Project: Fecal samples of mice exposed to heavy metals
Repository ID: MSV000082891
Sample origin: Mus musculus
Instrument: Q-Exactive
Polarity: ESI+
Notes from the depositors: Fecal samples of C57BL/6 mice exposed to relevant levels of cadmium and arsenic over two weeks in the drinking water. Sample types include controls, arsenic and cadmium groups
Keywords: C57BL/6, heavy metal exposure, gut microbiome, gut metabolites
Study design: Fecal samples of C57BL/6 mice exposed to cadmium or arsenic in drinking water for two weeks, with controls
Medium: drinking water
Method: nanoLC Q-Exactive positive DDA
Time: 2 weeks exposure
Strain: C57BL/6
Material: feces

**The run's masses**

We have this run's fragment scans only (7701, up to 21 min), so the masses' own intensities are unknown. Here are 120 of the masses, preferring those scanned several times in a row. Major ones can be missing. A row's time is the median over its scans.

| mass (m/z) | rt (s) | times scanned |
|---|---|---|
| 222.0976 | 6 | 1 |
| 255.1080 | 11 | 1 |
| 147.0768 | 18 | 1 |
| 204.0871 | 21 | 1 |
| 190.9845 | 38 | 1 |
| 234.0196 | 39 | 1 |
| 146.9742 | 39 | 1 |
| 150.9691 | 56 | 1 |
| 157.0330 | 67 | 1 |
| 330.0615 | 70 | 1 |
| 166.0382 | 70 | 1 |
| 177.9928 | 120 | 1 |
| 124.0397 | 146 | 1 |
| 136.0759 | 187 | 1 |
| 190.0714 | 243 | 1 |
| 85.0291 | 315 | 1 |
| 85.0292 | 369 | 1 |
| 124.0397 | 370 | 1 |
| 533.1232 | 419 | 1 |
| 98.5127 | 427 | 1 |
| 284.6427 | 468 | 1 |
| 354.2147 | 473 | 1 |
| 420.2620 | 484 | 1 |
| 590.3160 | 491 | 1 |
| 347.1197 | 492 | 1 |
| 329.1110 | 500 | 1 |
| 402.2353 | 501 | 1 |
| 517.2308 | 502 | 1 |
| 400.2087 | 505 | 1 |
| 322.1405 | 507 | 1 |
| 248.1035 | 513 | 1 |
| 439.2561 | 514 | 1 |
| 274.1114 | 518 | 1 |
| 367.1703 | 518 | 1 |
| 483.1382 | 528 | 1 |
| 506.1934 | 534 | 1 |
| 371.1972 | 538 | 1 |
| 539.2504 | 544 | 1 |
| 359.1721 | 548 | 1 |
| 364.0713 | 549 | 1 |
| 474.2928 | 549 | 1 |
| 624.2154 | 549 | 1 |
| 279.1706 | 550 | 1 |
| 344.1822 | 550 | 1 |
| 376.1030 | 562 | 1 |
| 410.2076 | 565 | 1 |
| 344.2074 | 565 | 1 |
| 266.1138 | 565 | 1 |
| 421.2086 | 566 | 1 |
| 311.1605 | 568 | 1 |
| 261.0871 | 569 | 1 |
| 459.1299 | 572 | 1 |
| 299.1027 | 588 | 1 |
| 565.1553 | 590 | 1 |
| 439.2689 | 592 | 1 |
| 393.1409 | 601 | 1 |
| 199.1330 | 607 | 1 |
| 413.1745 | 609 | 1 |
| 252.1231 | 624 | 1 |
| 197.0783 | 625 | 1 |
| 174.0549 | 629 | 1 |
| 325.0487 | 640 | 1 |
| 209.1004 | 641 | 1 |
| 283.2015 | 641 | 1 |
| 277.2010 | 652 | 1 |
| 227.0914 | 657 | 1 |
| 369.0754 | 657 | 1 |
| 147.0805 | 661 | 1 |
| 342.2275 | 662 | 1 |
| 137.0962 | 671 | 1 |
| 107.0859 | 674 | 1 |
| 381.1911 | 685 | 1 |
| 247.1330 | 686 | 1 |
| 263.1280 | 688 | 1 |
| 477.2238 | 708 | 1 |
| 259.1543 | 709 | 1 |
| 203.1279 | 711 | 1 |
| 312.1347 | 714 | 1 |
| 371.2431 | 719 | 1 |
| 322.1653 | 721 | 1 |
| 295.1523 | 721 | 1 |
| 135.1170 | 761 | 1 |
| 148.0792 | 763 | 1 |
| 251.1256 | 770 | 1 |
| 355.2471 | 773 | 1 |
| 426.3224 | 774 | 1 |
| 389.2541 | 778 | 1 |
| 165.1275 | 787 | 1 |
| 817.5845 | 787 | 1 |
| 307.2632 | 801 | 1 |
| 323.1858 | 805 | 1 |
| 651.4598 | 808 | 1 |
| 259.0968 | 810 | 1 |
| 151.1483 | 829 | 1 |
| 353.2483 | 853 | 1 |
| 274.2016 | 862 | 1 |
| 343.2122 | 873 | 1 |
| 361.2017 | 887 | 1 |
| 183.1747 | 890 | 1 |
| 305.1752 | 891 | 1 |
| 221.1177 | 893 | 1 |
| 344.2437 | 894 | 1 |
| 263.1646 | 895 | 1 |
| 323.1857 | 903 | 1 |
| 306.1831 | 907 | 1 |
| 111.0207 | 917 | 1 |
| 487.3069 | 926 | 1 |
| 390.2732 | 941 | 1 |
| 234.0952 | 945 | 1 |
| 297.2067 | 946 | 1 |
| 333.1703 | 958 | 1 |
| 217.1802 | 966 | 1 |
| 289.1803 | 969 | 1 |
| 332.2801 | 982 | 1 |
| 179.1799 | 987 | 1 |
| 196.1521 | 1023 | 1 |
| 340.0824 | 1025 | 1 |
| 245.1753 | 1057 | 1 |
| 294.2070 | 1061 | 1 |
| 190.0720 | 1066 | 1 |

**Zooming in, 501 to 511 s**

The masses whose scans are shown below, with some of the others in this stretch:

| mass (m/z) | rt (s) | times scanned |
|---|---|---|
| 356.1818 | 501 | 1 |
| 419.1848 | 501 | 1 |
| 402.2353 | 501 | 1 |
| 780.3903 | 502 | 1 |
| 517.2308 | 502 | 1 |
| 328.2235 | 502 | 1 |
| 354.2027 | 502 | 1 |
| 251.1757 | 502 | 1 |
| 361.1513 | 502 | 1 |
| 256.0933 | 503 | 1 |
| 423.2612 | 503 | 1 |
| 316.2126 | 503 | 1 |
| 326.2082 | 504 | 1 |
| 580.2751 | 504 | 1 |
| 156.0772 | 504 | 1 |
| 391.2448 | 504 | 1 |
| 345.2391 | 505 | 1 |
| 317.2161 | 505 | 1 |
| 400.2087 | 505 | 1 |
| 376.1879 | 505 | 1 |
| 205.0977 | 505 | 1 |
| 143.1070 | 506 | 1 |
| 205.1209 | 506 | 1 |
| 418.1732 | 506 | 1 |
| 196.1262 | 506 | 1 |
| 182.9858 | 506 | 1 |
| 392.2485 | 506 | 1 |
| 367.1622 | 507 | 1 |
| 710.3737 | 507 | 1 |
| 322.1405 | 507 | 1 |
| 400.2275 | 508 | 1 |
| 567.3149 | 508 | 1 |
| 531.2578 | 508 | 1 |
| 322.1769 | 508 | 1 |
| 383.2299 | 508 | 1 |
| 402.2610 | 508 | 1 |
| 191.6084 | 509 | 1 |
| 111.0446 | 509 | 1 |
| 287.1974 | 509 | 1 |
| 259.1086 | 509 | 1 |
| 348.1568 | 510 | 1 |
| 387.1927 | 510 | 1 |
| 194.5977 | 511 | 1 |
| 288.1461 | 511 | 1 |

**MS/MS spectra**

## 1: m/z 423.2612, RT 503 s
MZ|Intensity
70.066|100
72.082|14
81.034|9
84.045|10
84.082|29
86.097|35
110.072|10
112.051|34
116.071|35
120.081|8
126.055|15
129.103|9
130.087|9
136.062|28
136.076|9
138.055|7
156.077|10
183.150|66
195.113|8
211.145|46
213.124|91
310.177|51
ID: C21H35N4O5+; most likely C21H34N4O5 as [M+H]+. No structure assigned. Confidence 0.96. Class: Polypeptides.
Candidates for C21H34N4O5 [M+H]+, with the chance of each: CC(C)CC(N)C(=O)N1CCCC1C(=O)N1CCCC1C(=O)N1CCCC1C(=O)O (in silico): 0.12 | CCC(C)C(N)C(=O)N1CCCC1C(=O)N1CCCC1C(=O)N1CCCC1C(=O)O (in silico): 0.09 | not listed: 0.79
Peak formulas, by exact mass: 70.066 C4H8N+ | 72.082 C4H10N+ | 81.034 C5H5O+ | 84.045 C4H6NO+ | 84.082 C5H10N+ | 86.097 C5H12N+ | 110.072 C5H8N3+ | 112.051 C4H6N3O+ | 116.071 C5H10NO2+ | 120.081 C8H10N+ | 126.055 C6H8NO2+ | 129.103 C6H13N2O+ | 130.087 C6H12NO2+ | 136.076 C8H10NO+ | 138.055 C7H8NO2+ | 156.077 C6H10N3O2+ | 183.150 C10H19N2O+ | 195.113 C10H15N2O2+ | 211.145 C11H19N2O2+ | 213.124 C10H17N2O3+ | 310.177 C15H24N3O4+

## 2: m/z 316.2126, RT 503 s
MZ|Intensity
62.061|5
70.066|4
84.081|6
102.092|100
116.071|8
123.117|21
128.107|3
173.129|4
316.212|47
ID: C16H30NO5+; most likely C16H29NO5 as [M+H]+. No structure assigned. Confidence 0.97. Class: Fatty Acyls.
Candidates for C16H29NO5 [M+H]+, with the chance of each: COC(=O)CCC(=O)OCCN1C(C)(C)CC(O)CC1(C)C: 0.10 | CC1(C)CC(OC(=O)CCCC(=O)O)CC(C)(C)N1CCO (in silico): 0.04 | COC(=O)CCC(=O)OC1CC(C)(C)N(CCO)C(C)(C)C1 (in silico): 0.04 | not listed: 0.82
Peak formulas, by exact mass: 62.061 C2H8NO+ | 70.066 C4H8N+ | 84.081 C5H10N+ | 102.092 C5H12NO+ | 116.071 C5H10NO2+ | 123.117 C9H15+ | 316.212 C16H30NO5+ precursor

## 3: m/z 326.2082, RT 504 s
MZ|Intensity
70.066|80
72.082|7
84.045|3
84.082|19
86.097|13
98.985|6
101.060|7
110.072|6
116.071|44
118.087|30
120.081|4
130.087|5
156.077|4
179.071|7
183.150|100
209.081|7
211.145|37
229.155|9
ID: C16H28N3O4+; most likely C16H27N3O4 as [M+H]+. No structure assigned. Confidence 0.98.
Candidates for C16H27N3O4 [M+H]+, with the chance of each: Pro-Ile-Pro, CCC(C)C(NC(=O)C1CCCN1)C(=O)N1CCCC1C(=O)O: 0.13 | Ile-Pro-Pro, CCC(C)C(N)C(=O)N1CCCC1C(=O)N1CCCC1C(=O)O: 0.08 | not listed: 0.79
Peak formulas, by exact mass: 70.066 C4H8N+ | 72.082 C4H10N+ | 84.082 C5H10N+ | 86.097 C5H12N+ | 101.060 C5H9O2+ | 110.072 C5H8N3+ | 116.071 C5H10NO2+ | 118.087 C5H12NO2+ | 120.081 C8H10N+ | 130.087 C6H12NO2+ | 179.071 C10H11O3+ | 183.150 C10H19N2O+ | 209.081 C11H13O4+ | 211.145 C11H19N2O2+ | 229.155 C11H21N2O3+ (C5H7NO lost)

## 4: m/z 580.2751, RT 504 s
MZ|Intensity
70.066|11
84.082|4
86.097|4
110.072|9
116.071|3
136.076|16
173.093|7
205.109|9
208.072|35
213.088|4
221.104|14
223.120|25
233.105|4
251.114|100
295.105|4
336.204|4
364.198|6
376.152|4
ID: By mass alone: 173.093 C7H13N2O3+, 70.066 C4H8N+. Formula: undetermined. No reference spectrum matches.

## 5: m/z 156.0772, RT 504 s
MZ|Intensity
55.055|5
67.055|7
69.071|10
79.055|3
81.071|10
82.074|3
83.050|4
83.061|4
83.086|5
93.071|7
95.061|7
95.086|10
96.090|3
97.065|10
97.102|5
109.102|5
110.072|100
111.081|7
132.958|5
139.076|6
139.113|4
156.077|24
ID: [M+H]+ of C6H9N3O2; a weak lead is histidine, NC(Cc1c[nH]cn1)C(=O)O or something close to it. Confidence 0.62.
Candidates for C6H9N3O2 [M+H]+, with the chance of each: histidine, NC(Cc1c[nH]cn1)C(=O)O: 0.24 | not listed: 0.76
Peak formulas, by exact mass: 55.055 C4H7+ | 67.055 C5H7+ (CH3N3O2 lost) | 69.071 C5H9+ (CHN3O2 lost) | 83.061 C4H7N2+ (C2H3NO2 lost) | 95.061 C5H7N2+ (CH3NO2 lost) | 110.072 C5H8N3+ (CH2O2 lost) | 156.077 C6H10N3O2+ precursor

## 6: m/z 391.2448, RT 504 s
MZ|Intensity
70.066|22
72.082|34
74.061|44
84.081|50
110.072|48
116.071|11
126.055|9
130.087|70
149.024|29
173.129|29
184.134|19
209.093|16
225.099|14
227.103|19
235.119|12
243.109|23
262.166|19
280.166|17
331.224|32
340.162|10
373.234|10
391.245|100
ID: C18H35N2O7+; most likely C18H34N2O7 as [M+H]+. No structure assigned. Confidence 0.89. Class: Carboxylic acids and derivatives. A better scan would help confirm this.
Peak formulas, by exact mass: 70.066 C4H8N+ | 72.082 C4H10N+ | 74.061 C3H8NO+ | 84.081 C5H10N+ | 116.071 C5H10NO2+ | 126.055 C6H8NO2+ | 130.087 C6H12NO2+ | 149.024 C8H5O3+ | 173.129 C8H17N2O2+ | 184.134 C10H18NO2+ | 209.093 C10H13N2O3+ | 225.099 C8H17O7+ | 235.119 C10H19O6+ | 262.166 C12H24NO5+ | 331.224 C16H31N2O5+ (C2H4O2 lost) | 373.234 C18H33N2O6+ (H2O lost) | 391.245 C18H35N2O7+ precursor

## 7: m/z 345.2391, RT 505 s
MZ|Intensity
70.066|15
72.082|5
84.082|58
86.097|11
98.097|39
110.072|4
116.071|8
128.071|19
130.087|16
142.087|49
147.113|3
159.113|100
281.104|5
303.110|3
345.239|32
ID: C17H33N2O5+; most likely C17H32N2O5 as [M+H]+. No structure assigned. A better scan would help confirm this. Confidence 0.71.
Peak formulas, by exact mass: 70.066 C4H8N+ | 72.082 C4H10N+ | 84.082 C5H10N+ | 86.097 C5H12N+ | 98.097 C6H12N+ | 116.071 C5H10NO2+ | 128.071 C6H10NO2+ | 130.087 C6H12NO2+ | 142.087 C7H12NO2+ | 159.113 C7H15N2O2+ | 345.239 C17H33N2O5+ precursor

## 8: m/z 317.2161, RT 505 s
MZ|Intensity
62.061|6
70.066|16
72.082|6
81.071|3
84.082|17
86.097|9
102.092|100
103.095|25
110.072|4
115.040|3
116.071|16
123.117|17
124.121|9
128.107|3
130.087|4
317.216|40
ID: C16H30NO5+; most likely C16H29NO5 as [M+H]+. No structure assigned. What was isolated is the M+1 isotope of that ion. Confidence 0.79.

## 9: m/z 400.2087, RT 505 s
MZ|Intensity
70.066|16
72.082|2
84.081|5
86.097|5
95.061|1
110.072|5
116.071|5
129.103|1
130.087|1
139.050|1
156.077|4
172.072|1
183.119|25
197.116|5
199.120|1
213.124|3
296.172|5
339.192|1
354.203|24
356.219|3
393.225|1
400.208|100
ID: Ion formula probably C18H30N3O7+. Another ion of the same compound would help confirm this. Confidence 0.76.
Peak formulas, by exact mass: 70.066 C4H8N+ | 72.082 C4H10N+ | 84.081 C5H10N+ | 86.097 C5H12N+ | 95.061 C5H7N2+ | 110.072 C5H8N3+ | 116.071 C5H10NO2+ | 129.103 C6H13N2O+ | 130.087 C6H12NO2+ | 139.050 C6H7N2O2+ | 156.077 C6H10N3O2+ | 172.072 C6H10N3O3+ | 197.116 C9H15N3O2+• | 213.124 C10H17N2O3+ | 296.172 C12H26NO7+ | 339.192 C17H27N2O5+ (CH3NO2 lost) | 354.203 C17H28N3O5+ (CH2O2 lost) | 356.219 C17H30N3O5+ (CO2 lost) | 400.208 C18H30N3O7+ precursor

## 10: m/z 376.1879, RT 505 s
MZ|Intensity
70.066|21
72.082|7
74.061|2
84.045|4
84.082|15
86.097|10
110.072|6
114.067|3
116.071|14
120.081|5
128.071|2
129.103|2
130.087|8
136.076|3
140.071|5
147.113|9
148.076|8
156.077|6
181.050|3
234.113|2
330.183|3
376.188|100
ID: Ion formula probably C19H26N3O5+. Confidence 0.80.
Peak formulas, by exact mass: 70.066 C4H8N+ | 72.082 C4H10N+ | 74.061 C3H8NO+ | 84.045 C4H6NO+ | 84.082 C5H10N+ | 86.097 C5H12N+ | 110.072 C5H8N3+ | 114.067 C4H8N3O+ | 116.071 C5H10NO2+ | 120.081 C8H10N+ | 128.071 C6H10NO2+ | 129.103 C6H13N2O+ | 130.087 C6H12NO2+ | 136.076 C8H10NO+ | 140.071 C7H10NO2+ | 147.113 C6H15N2O2+ | 148.076 C9H10NO+ | 156.077 C6H10N3O2+ | 181.050 C9H9O4+ | 234.113 C13H16NO3+ | 330.183 C18H24N3O3+ (CH2O2 lost) | 376.188 C19H26N3O5+ precursor

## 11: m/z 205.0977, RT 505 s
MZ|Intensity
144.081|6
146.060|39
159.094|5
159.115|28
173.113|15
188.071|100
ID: Level 2: Tryptophan | C11H12N2O2 | [M+H]+ | NC(Cc1c[nH]c2ccccc12)C(=O)O Could also be O=C(O)CNCc1c[nH]c2ccccc12. (Organoheterocyclic compounds / Indoles and derivatives).
Peak formulas, by exact mass: 144.081 C10H10N+ (CH3NO2 lost) | 146.060 C9H8NO+ (C2H5NO lost) | 188.071 C11H10NO2+ (NH3 lost)

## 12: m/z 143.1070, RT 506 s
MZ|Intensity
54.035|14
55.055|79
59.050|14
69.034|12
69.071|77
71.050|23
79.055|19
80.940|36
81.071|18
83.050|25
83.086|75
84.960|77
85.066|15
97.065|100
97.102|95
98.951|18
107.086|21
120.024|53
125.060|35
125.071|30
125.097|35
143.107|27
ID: C8H15O2+; most likely C8H14O2 as [M+H]+. No structure assigned. Confidence 0.83.
Peak formulas, by exact mass: 55.055 C4H7+ (C4H8O2 lost) | 59.050 C3H7O+ (C5H8O lost) | 69.034 C4H5O+ (C4H10O lost) | 69.071 C5H9+ (C3H6O2 lost) | 71.050 C4H7O+ (C4H8O lost) | 79.055 C6H7+ | 81.071 C6H9+ (C2H6O2 lost) | 83.050 C5H7O+ (C3H8O lost) | 83.086 C6H11+ (C2H4O2 lost) | 85.066 C5H9O+ (C3H6O lost) | 97.065 C6H9O+ (C2H6O lost) | 97.102 C7H13+ (CH2O2 lost) | 107.086 C8H11+ (2 H2O lost) | 125.097 C8H13O+ (H2O lost) | 143.107 C8H15O2+ precursor

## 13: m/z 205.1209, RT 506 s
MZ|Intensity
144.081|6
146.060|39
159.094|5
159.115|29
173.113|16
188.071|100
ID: Ion formula probably C9H13N6+. May be an in-source fragment. Much of the strong signal is not assigned to this ion.

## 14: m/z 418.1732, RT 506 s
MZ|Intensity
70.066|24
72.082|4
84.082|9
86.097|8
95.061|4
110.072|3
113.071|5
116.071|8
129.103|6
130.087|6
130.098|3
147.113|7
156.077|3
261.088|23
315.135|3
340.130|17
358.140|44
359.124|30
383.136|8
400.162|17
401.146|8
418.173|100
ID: [M+H]+ of C19H23N5O6; probably CCn1cc(C(=O)NC(CCCNC(=N)N)C(=O)O)c(=O)c2cc3c(cc21)OCO3 or a near isomer. Confidence 0.71. Class: Carboxylic acids and derivatives.
Candidates for C19H23N5O6 [M+H]+, with the chance of each: CCn1cc(C(=O)NC(CCCNC(=N)N)C(=O)O)c(=O)c2cc3c(cc21)OCO3: 0.13 | not listed: 0.87
Peak formulas, by exact mass: 70.066 C4H8N+ | 72.082 C4H10N+ | 84.082 C5H10N+ | 86.097 C5H12N+ | 95.061 C5H7N2+ | 110.072 C5H8N3+ | 113.071 C5H9N2O+ | 116.071 C5H10NO2+ | 129.103 C6H13N2O+ | 130.087 C6H12NO2+ | 130.098 C5H12N3O+ | 147.113 C6H15N2O2+ | 156.077 C6H10N3O2+ | 261.088 C13H13N2O4+ | 315.135 C17H19N2O4+ | 340.130 C18H18N3O4+ (CH6N2O2 lost) | 358.140 C18H20N3O5+ (CH4N2O lost) | 383.136 C19H19N4O5+ (H2O + NH3 lost) | 400.162 C19H22N5O5+ (H2O lost) | 401.146 C19H21N4O6+ (NH3 lost) | 418.173 C19H24N5O6+ precursor

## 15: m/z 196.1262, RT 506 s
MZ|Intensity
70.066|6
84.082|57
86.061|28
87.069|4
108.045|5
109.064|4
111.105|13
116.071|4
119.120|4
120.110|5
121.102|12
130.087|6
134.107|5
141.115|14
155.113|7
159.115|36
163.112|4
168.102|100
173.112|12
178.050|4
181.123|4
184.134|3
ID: Formula: undetermined. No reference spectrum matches.

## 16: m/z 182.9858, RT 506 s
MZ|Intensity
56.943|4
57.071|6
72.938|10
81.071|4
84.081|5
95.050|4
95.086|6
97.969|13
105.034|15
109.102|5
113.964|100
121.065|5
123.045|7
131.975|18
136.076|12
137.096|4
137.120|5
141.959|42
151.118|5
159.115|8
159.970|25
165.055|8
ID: Probably not a sample metabolite as such: iron adduct ion, FeC5H7N2O2+. A better scan would help confirm this. Confidence 0.89.

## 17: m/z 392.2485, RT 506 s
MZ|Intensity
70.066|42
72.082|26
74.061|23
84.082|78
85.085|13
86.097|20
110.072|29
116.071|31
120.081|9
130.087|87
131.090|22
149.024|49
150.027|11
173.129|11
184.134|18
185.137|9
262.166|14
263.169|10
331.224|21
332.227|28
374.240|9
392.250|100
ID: Mass differences fit H2O to 374.240, C2H4O2 to 332.227. By mass alone: 120.081 C8H10N+, 116.071 C5H10NO2+, 86.097 C5H12N+, 84.082 C5H10N+, 74.061 C3H8NO+, 72.082 C4H10N+, 70.066 C4H8N+. Tentative formulas, best first: C19H38NO5S+ 0.14. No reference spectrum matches.

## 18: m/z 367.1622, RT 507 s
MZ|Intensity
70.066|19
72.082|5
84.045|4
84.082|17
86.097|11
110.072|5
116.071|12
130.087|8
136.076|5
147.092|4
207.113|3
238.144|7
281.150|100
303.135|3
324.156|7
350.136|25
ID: Ion formula probably C16H23N4O6+. Confidence 0.81.
Peak formulas, by exact mass: 70.066 C4H8N+ | 72.082 C4H10N+ | 84.082 C5H10N+ | 86.097 C5H12N+ | 110.072 C5H8N3+ | 116.071 C5H10NO2+ | 130.087 C6H12NO2+ | 136.076 C8H10NO+ | 147.092 C9H11N2+ | 238.144 C13H20NO3+ | 281.150 C14H21N2O4+ (C2H2N2O2 lost) | 324.156 C15H22N3O5+ (HNCO lost) | 350.136 C16H20N3O6+ (NH3 lost)

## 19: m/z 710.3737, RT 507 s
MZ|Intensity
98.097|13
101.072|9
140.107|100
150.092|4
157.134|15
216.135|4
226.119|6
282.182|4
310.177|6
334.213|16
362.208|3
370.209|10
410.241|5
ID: By mass alone: 101.072 C4H9N2O+, 98.097 C6H12N+. Formula: undetermined. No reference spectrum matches.

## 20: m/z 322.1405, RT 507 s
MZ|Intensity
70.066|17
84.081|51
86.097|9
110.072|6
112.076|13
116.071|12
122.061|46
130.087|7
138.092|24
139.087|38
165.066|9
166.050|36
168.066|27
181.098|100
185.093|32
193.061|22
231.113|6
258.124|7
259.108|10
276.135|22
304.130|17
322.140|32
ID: Composition C15H20N3O5+; not identified further. Confidence 0.98.
Peak formulas, by exact mass: 70.066 C4H8N+ | 84.081 C5H10N+ | 86.097 C5H12N+ | 110.072 C5H8N3+ | 112.076 C6H10NO+ | 116.071 C5H10NO2+ | 122.061 C7H8NO+ | 130.087 C6H12NO2+ | 138.092 C8H12NO+ | 139.087 C7H11N2O+ | 165.066 C8H9N2O2+ | 166.050 C8H8NO3+ | 168.066 C8H10NO3+ | 181.098 C9H13N2O2+ | 185.093 C8H13N2O3+ | 193.061 C9H9N2O3+ | 231.113 C13H15N2O2+ (C2H5NO3 lost) | 258.124 C14H16N3O2+ (CH2O2 + H2O lost) | 259.108 C14H15N2O3+ (CH5NO2 lost) | 276.135 C14H18N3O3+ (CH2O2 lost) | 304.130 C15H18N3O4+ (H2O lost) | 322.140 C15H20N3O5+ precursor

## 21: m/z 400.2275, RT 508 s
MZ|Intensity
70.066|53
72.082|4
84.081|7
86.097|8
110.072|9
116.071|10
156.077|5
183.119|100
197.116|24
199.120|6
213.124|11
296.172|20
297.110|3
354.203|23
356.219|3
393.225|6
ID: By mass alone: 156.077 C6H10N3O2+, 116.071 C5H10NO2+, 110.072 C5H8N3+, 86.097 C5H12N+, 84.081 C5H10N+, 70.066 C4H8N+. Formula: undetermined. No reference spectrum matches.

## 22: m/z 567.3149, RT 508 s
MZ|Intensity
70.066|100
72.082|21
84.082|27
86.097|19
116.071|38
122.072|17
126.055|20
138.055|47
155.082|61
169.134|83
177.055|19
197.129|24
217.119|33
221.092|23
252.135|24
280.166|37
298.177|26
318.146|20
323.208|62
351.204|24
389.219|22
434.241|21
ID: C26H43N6O8+; most likely C26H42N6O8 as [M+H]+. No structure assigned. Confidence 0.97. Class: Polypeptides.
Candidates for C26H42N6O8 [M+H]+, with the chance of each: CC(C)C(NC(=O)C1CCCN1C(=O)CNC(=O)C1CCCN1)C(=O)NC(C(=O)N1CCCC1C(=O)O)C(C)O (in silico): 0.21 | not listed: 0.79
Peak formulas, by exact mass: 70.066 C4H8N+ | 72.082 C4H10N+ | 84.082 C5H10N+ | 86.097 C5H12N+ | 116.071 C5H10NO2+ | 122.072 C6H8N3+ | 126.055 C6H8NO2+ | 138.055 C7H8NO2+ | 155.082 C7H11N2O2+ | 169.134 C9H17N2O+ | 177.055 C10H9O3+ | 197.129 C10H17N2O2+ | 217.119 C9H17N2O4+ | 221.092 C11H13N2O3+ | 252.135 C12H18N3O3+ | 280.166 C14H22N3O3+ | 298.177 C14H24N3O4+ | 318.146 C16H20N3O4+ | 434.241 C21H32N5O5+

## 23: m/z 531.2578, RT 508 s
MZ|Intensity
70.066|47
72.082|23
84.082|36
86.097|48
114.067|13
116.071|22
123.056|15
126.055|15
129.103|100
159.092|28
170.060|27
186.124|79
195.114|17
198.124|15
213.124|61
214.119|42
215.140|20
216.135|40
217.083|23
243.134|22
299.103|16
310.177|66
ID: Ion formula probably C25H35N6O7+. Confidence 0.51.
Candidates for C25H34N6O7 [M+H]+, with the chance of each: NCCCCC1NC(=O)C(CO)NC(=O)C(CCC(=O)O)NC(=O)C(Cc2c[nH]c3ccccc23)NC1=O (in silico): 0.13 | not listed: 0.87
Peak formulas, by exact mass: 70.066 C4H8N+ | 72.082 C4H10N+ | 84.082 C5H10N+ | 86.097 C5H12N+ | 114.067 C4H8N3O+ | 116.071 C5H10NO2+ | 123.056 C6H7N2O+ | 126.055 C6H8NO2+ | 129.103 C6H13N2O+ | 159.092 C10H11N2+ | 170.060 C11H8NO+ | 186.124 C8H16N3O2+ | 195.114 C10H15N2O2+ | 198.124 C9H16N3O2+ | 213.124 C10H17N2O3+ | 214.119 C9H16N3O3+ | 215.140 C10H19N2O3+ | 216.135 C9H18N3O3+ | 217.083 C8H13N2O5+ | 243.134 C11H19N2O4+ | 299.103 C16H15N2O4+ | 310.177 C15H24N3O4+

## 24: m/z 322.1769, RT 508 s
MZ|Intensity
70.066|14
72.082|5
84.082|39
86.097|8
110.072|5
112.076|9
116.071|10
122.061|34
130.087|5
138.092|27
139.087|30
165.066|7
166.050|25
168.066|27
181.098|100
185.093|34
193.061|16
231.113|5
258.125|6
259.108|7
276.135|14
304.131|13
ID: Ion formula probably C16H24N3O4+. Confidence 0.59.
Peak formulas, by exact mass: 70.066 C4H8N+ | 72.082 C4H10N+ | 84.082 C5H10N+ | 86.097 C5H12N+ | 110.072 C5H8N3+ | 112.076 C6H10NO+ | 116.071 C5H10NO2+ | 122.061 C7H8NO+ | 130.087 C6H12NO2+ | 138.092 C8H12NO+ | 139.087 C7H11N2O+ | 165.066 C8H9N2O2+ | 166.050 C8H8NO3+ | 168.066 C8H10NO3+ | 181.098 C9H13N2O2+ | 185.093 C8H13N2O3+ | 193.061 C9H9N2O3+ | 231.113 C13H15N2O2+ (C3H9NO2 lost) | 258.125 C14H16N3O2+ | 259.108 C14H15N2O3+ | 276.135 C14H18N3O3+ (C2H6O lost)

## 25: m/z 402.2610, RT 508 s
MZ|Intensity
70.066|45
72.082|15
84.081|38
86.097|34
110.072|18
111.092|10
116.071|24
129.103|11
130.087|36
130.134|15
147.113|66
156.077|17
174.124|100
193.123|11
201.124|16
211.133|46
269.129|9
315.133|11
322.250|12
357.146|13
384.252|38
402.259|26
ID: C19H36N3O6+; most likely C19H35N3O6 as [M+H]+. No structure assigned. Confidence 0.84.
Peak formulas, by exact mass: 70.066 C4H8N+ | 72.082 C4H10N+ | 84.081 C5H10N+ | 86.097 C5H12N+ | 110.072 C5H8N3+ | 111.092 C6H11N2+ | 116.071 C5H10NO2+ | 129.103 C6H13N2O+ | 130.087 C6H12NO2+ | 130.134 C6H16N3+ | 147.113 C6H15N2O2+ | 156.077 C6H10N3O2+ | 174.124 C7H16N3O2+ | 193.123 C12H17O2+ | 201.124 C9H17N2O3+ | 211.133 C12H19O3+ | 322.250 C18H32N3O2+ (CH4O4 lost) | 384.252 C19H34N3O5+ (H2O lost) | 402.259 C19H36N3O6+ precursor

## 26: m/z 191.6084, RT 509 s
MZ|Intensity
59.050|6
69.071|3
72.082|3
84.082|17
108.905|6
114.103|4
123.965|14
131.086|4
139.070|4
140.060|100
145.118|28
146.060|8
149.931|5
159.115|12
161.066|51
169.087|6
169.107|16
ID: Formula: undetermined. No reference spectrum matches.

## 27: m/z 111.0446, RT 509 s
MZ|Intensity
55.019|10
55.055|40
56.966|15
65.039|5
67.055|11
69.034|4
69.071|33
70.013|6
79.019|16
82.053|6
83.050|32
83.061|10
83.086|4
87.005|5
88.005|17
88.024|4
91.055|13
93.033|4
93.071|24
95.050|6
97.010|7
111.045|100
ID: C6H7O2+; most likely C6H6O2 as [M+H]+. No structure assigned.

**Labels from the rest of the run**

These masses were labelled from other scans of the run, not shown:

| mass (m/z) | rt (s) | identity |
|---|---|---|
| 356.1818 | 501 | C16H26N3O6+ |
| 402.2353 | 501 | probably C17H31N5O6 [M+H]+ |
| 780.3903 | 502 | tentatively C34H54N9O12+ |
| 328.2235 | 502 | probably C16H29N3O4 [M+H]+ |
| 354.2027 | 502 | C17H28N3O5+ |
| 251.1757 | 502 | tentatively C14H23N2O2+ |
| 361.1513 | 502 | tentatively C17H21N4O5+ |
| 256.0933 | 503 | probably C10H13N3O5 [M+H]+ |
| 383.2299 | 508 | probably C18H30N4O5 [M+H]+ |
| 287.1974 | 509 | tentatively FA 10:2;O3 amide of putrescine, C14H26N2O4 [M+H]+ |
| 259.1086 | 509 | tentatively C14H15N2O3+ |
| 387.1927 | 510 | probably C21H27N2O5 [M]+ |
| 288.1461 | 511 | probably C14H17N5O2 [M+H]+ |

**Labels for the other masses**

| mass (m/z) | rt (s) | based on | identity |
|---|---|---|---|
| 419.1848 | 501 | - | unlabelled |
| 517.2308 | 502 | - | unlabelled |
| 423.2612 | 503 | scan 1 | probably C21H34N4O5 [M+H]+ |
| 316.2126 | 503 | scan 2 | probably C16H29NO5 [M+H]+ |
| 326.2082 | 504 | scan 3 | probably C16H27N3O4 [M+H]+ |
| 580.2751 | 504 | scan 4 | unlabelled |
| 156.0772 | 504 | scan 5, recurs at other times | tentatively histidine or an isomer, C6H9N3O2 [M+H]+ (perhaps background, or a peak's tail) |
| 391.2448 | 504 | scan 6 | probably C18H34N2O7 [M+H]+ |
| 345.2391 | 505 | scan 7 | probably C17H32N2O5 [M+H]+ |
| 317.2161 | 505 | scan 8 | perhaps an isotope peak of C16H30NO5+ |
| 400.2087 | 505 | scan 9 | tentatively C18H30N3O7+ |
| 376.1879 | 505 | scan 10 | tentatively C19H26N3O5+ |
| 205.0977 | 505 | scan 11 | putatively Tryptophan or an isomer, C11H12N2O2 [M+H]+ |
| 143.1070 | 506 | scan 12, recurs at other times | probably C8H14O2 [M+H]+ (perhaps background, or a peak's tail) |
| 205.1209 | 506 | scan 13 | tentatively C9H13N6+ (the spectrum may be mixed) |
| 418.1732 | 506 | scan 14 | likely CCn1cc(C(=O)NC(CCCNC(=N)N)C(=O)O)c(=O)c2cc3c(cc21)OCO3 or an isomer, C19H23N5O6 [M+H]+ |
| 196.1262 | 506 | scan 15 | unlabelled |
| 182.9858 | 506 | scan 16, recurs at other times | probably an iron adduct ion (perhaps background, or a peak's tail) |
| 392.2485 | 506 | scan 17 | unlabelled |
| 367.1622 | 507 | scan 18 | tentatively C16H23N4O6+ |
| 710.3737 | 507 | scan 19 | unlabelled |
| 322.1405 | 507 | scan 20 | C15H20N3O5+ |
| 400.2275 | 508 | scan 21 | unlabelled |
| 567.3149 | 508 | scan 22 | probably C26H42N6O8 [M+H]+ |
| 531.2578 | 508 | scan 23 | tentatively C25H35N6O7+ |
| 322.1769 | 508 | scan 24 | tentatively C16H24N3O4+ |
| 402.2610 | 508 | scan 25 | probably C19H35N3O6 [M+H]+ |
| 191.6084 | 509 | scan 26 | unlabelled |
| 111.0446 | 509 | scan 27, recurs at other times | probably C6H6O2 [M+H]+ (perhaps background, or a peak's tail) |
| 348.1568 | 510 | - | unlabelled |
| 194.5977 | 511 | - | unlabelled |